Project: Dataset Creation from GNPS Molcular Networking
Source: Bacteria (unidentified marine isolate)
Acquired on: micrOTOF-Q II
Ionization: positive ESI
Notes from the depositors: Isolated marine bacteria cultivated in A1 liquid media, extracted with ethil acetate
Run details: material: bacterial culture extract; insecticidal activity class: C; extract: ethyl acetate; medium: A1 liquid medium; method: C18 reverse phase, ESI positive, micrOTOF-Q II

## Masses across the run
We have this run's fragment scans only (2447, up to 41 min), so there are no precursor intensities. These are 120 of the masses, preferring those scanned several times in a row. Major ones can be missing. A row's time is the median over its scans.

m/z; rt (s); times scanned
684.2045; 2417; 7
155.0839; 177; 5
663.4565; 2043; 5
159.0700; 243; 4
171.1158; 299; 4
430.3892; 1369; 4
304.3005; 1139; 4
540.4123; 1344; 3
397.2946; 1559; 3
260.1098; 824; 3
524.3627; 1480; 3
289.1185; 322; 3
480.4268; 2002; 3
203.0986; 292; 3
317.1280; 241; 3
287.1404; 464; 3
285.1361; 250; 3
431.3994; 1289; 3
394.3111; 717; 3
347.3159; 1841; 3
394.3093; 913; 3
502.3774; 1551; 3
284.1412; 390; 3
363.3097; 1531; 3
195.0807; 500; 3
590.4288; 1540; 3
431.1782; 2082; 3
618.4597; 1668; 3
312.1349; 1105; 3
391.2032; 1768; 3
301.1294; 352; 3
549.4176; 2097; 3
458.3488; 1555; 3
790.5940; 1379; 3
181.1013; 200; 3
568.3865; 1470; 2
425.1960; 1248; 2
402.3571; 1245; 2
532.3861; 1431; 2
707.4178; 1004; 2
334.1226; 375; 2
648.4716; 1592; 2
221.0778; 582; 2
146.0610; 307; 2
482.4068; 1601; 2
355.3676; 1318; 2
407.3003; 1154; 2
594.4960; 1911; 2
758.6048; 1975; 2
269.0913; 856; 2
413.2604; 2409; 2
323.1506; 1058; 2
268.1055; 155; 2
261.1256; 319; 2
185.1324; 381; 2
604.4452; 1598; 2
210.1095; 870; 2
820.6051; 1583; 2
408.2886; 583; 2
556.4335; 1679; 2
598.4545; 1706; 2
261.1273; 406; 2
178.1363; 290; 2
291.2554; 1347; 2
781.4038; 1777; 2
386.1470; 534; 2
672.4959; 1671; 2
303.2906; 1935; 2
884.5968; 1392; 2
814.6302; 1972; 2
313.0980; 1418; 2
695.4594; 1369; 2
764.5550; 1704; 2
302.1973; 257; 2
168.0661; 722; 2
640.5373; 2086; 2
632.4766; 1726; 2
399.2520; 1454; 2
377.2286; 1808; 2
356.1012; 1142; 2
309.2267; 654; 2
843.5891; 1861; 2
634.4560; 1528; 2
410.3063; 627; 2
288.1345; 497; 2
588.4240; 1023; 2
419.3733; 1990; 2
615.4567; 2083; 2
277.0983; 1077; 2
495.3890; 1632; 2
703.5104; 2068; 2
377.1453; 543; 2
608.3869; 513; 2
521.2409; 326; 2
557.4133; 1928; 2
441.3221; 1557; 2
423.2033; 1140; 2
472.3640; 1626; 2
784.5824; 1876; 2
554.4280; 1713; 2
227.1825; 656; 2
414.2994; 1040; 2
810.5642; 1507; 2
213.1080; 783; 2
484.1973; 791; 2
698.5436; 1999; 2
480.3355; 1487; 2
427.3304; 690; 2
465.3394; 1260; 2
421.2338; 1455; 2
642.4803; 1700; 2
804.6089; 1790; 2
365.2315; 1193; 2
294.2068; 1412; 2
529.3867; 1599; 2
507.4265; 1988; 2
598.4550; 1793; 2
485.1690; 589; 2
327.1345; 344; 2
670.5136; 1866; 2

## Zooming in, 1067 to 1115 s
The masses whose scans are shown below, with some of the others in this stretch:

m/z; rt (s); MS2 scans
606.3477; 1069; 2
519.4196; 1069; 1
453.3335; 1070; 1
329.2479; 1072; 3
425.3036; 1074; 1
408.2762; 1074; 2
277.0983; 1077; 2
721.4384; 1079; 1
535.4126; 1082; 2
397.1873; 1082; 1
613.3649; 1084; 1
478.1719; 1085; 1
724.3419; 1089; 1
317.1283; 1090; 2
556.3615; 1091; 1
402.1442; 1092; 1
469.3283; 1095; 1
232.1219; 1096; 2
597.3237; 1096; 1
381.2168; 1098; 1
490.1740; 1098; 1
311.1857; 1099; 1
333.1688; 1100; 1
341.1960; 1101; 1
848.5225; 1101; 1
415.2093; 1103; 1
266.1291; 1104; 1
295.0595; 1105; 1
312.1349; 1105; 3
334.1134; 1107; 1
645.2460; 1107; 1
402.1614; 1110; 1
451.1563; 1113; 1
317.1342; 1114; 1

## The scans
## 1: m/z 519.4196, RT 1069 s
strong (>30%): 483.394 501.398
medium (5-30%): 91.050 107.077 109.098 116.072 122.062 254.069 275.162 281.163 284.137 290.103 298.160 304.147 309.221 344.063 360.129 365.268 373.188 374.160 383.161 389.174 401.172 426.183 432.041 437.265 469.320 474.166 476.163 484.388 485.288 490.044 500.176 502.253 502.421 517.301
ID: Ion C31H55N2O4+, likely [M+H]+ of C31H54N2O4; structure open. A better scan would help confirm this. Confidence 0.88.
Candidates for C31H54N2O4 [M+H]+, with the chance of each:
- CC(=O)NCCCCCNC(=O)CCC(C)C1CCC2C3CCC4CC(O)CCC4(C)C3CC(O)C12C (in silico) (13%)
- something else (87%)
Fragment ions:
- m/z 91.050 C2H7N2O2+
- m/z 275.162 C17H23O3+
- m/z 281.163 C18H21N2O+
- m/z 365.268 C22H37O4+
- m/z 483.394 C31H51N2O2+ loss of 2 H2O
- m/z 501.398 C31H53N2O3+ loss of H2O

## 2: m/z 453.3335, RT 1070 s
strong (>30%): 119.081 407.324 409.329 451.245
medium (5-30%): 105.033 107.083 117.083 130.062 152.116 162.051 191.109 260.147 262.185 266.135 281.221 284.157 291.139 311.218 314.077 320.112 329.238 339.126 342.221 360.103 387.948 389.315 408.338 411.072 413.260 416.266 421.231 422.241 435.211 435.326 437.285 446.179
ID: Losses from the precursor: CH2O2 to 407.324, CH2O2 + H2O to 389.315. No formula scored well. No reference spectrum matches.

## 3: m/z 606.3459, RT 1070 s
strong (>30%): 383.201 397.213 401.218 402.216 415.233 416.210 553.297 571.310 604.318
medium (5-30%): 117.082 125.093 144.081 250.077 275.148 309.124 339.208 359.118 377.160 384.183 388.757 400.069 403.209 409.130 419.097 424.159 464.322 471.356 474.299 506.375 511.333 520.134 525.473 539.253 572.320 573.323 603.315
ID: Losses from the precursor: H2O + NH3 to 571.310, C5H8O4 to 474.299. No formula scored well. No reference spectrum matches.

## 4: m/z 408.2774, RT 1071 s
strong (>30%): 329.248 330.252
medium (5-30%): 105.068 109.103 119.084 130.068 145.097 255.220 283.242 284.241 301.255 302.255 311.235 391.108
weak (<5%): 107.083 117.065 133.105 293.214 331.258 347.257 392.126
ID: Ion formula probably C23H38NO5+. A better scan would help confirm this. Confidence 0.69.
Fragment ions:
- m/z 105.068 C8H9+
- m/z 119.084 C9H11+
- m/z 283.242 C21H31+
- m/z 301.255 C21H33O+
- m/z 311.235 C22H31O+
- m/z 329.248 C22H33O2+ loss of CH5NO3
- m/z 347.257 C22H35O3+ loss of CH3NO2

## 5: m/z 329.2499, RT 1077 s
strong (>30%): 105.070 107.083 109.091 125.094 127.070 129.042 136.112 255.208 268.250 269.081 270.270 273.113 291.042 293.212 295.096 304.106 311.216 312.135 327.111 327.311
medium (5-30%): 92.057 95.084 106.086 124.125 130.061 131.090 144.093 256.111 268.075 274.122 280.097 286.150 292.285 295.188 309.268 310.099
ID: By mass alone: 106.086 C4H12NO2+. No formula scored well. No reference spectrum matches.

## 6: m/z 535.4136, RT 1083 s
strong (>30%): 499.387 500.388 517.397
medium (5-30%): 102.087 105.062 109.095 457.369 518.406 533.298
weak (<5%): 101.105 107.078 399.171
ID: Losses from the precursor: H2O to 517.397, 2 H2O to 499.387. No formula scored well. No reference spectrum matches.

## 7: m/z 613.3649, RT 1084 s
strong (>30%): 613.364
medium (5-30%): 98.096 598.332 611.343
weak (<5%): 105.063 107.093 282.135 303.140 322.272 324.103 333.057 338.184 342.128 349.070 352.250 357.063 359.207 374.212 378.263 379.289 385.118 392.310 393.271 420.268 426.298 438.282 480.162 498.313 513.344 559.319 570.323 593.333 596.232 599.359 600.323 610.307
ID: By mass alone: 105.063 C3H9N2O2+, 98.096 C6H12N+. No formula scored well. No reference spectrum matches.

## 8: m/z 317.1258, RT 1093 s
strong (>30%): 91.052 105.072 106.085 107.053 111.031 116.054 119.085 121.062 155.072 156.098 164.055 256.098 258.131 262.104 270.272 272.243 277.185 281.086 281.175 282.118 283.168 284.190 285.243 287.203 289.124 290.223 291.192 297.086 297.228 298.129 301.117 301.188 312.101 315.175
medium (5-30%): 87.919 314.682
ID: Losses from the precursor: C6H10O5 to 155.072. By mass alone: 106.085 C4H12NO2+. No formula scored well. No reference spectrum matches.

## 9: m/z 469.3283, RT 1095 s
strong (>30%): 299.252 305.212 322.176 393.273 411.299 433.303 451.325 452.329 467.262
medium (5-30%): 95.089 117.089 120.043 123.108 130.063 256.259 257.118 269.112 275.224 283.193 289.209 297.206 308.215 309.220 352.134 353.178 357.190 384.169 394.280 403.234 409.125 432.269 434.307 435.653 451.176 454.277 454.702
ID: Ion formula probably C30H45O4+. The call may need more than this one scan. Some main peaks are unassigned, so the spectrum may be mixed.

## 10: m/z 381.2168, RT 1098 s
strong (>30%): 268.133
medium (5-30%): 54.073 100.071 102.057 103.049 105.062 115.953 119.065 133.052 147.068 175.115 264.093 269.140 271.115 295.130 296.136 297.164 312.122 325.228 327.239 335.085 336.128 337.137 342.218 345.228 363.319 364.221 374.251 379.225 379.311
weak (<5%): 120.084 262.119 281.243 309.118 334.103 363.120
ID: Likely O=C(C(Cc1ccccc1)N1C(=O)C2C3CCC(C3)C2C1=O)N1CCCCC1 (C23H28N2O3, [M+H]+). Confidence 0.71.
Candidates for C23H28N2O3 [M+H]+, with the chance of each:
- O=C(C(Cc1ccccc1)N1C(=O)C2C3CCC(C3)C2C1=O)N1CCCCC1 (71%)
- something else (29%)
Fragment ions:
- m/z 103.049 C3H7N2O2+
- m/z 262.119 C18H16NO+
- m/z 268.133 C17H18NO2+
- m/z 295.130 C19H19O3+ loss of C4H10N2
- m/z 309.118 C18H17N2O3+ loss of C5H12
- m/z 325.228 C21H29N2O+ loss of C2O2

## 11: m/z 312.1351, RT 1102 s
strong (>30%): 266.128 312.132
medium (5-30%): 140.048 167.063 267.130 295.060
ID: Ion C17H18N3O3+, likely [M+H]+ of C17H17N3O3; structure open. Confidence 1.00.
Candidates for C17H17N3O3 [M+H]+, with the chance of each:
- CC(C)C(NC(=O)c1cc2c(cn1)[nH]c1ccccc12)C(=O)O (46%)
- something else (54%)
Fragment ions:
- m/z 140.048 C10H6N+
- m/z 266.128 C16H16N3O+ loss of CH2O2
- m/z 312.132 C17H18N3O3+ precursor

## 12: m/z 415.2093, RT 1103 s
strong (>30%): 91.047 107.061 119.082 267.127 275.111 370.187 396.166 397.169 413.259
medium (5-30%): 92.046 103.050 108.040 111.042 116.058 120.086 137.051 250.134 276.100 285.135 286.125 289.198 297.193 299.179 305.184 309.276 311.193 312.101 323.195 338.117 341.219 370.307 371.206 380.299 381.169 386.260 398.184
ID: Losses from the precursor: CH3NO to 370.187. Formula candidates: C20H35N2O3S2+, score 0.41. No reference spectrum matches.

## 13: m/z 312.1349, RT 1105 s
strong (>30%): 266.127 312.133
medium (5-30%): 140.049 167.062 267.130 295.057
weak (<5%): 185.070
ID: Ion C17H18N3O3+, likely [M+H]+ of C17H17N3O3; structure open. Confidence 1.00.
Candidates for C17H17N3O3 [M+H]+, with the chance of each:
- CC(C)C(NC(=O)c1cc2c(cn1)[nH]c1ccccc12)C(=O)O (46%)
- something else (54%)
Fragment ions:
- m/z 140.049 C10H6N+
- m/z 167.062 C11H7N2+
- m/z 185.070 C11H9N2O+
- m/z 266.127 C16H16N3O+ loss of CH2O2
- m/z 312.133 C17H18N3O3+ precursor

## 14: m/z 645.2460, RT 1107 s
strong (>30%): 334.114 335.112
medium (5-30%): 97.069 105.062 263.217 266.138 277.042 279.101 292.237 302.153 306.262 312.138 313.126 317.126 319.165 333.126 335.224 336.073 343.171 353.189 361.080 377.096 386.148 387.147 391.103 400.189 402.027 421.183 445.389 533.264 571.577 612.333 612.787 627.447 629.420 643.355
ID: Appears at about the same time as scan 11, and together they fit one molecule, C17H17N3O3, as [M+H]+ there and [2M+Na]+ here. The ion is then C34H34N6NaO6+.

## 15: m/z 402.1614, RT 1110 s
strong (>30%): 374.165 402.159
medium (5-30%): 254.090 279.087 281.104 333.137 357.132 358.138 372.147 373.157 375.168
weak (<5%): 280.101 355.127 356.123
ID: Ion formula probably C24H21FN3O2+. Confidence 0.60.
Fragment ions:
- m/z 254.090 C14H12N3O2+
- m/z 279.087 C20H11N2+
- m/z 372.147 C23H19FN3O+ loss of CH2O
- m/z 374.165 C23H21FN3O+ loss of CO
- m/z 402.159 C24H21FN3O2+ precursor

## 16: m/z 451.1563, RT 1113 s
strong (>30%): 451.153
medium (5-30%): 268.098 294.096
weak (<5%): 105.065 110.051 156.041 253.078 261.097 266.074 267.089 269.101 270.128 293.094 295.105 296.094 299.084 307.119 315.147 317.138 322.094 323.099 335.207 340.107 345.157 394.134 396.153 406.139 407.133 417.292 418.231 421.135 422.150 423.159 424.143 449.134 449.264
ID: Losses from the precursor: HCN to 424.143, CO to 423.159. No formula scored well. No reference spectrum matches.

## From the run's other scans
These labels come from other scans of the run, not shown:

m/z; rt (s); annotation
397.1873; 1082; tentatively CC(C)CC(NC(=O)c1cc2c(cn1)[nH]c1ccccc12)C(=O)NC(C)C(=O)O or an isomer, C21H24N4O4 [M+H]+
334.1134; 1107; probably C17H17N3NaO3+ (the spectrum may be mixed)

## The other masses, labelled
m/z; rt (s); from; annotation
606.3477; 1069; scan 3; unknown
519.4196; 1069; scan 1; probably C31H54N2O4 [M+H]+
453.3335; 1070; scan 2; unknown
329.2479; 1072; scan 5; unknown
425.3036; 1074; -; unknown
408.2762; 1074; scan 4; tentatively C23H38NO5+
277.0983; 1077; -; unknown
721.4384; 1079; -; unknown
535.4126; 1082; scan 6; unknown
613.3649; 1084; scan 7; unknown
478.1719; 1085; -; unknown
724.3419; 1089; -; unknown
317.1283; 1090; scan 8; unknown
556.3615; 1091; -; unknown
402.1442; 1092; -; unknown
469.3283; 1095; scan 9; tentatively C30H45O4+ (the spectrum may be mixed)
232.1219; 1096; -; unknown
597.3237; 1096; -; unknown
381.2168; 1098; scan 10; likely O=C(C(Cc1ccccc1)N1C(=O)C2C3CCC(C3)C2C1=O)N1CCCCC1, C23H28N2O3 [M+H]+
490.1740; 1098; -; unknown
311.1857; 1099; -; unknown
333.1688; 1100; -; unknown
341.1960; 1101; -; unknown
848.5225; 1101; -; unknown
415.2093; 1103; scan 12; unknown
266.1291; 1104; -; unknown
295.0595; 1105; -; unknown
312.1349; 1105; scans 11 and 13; probably C17H17N3O3 [M+H]+
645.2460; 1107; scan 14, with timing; probably [2M+Na]+ of the molecule that gives 312.1349 (C17H17N3O3)
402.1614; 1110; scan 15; tentatively C24H21FN3O2+
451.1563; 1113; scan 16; unknown
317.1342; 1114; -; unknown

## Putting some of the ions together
- At 1105 s, 2 masses probably come from one molecule, C17H17N3O3: 312.1349 [M+H]+ and 645.2460 [2M+Na]+.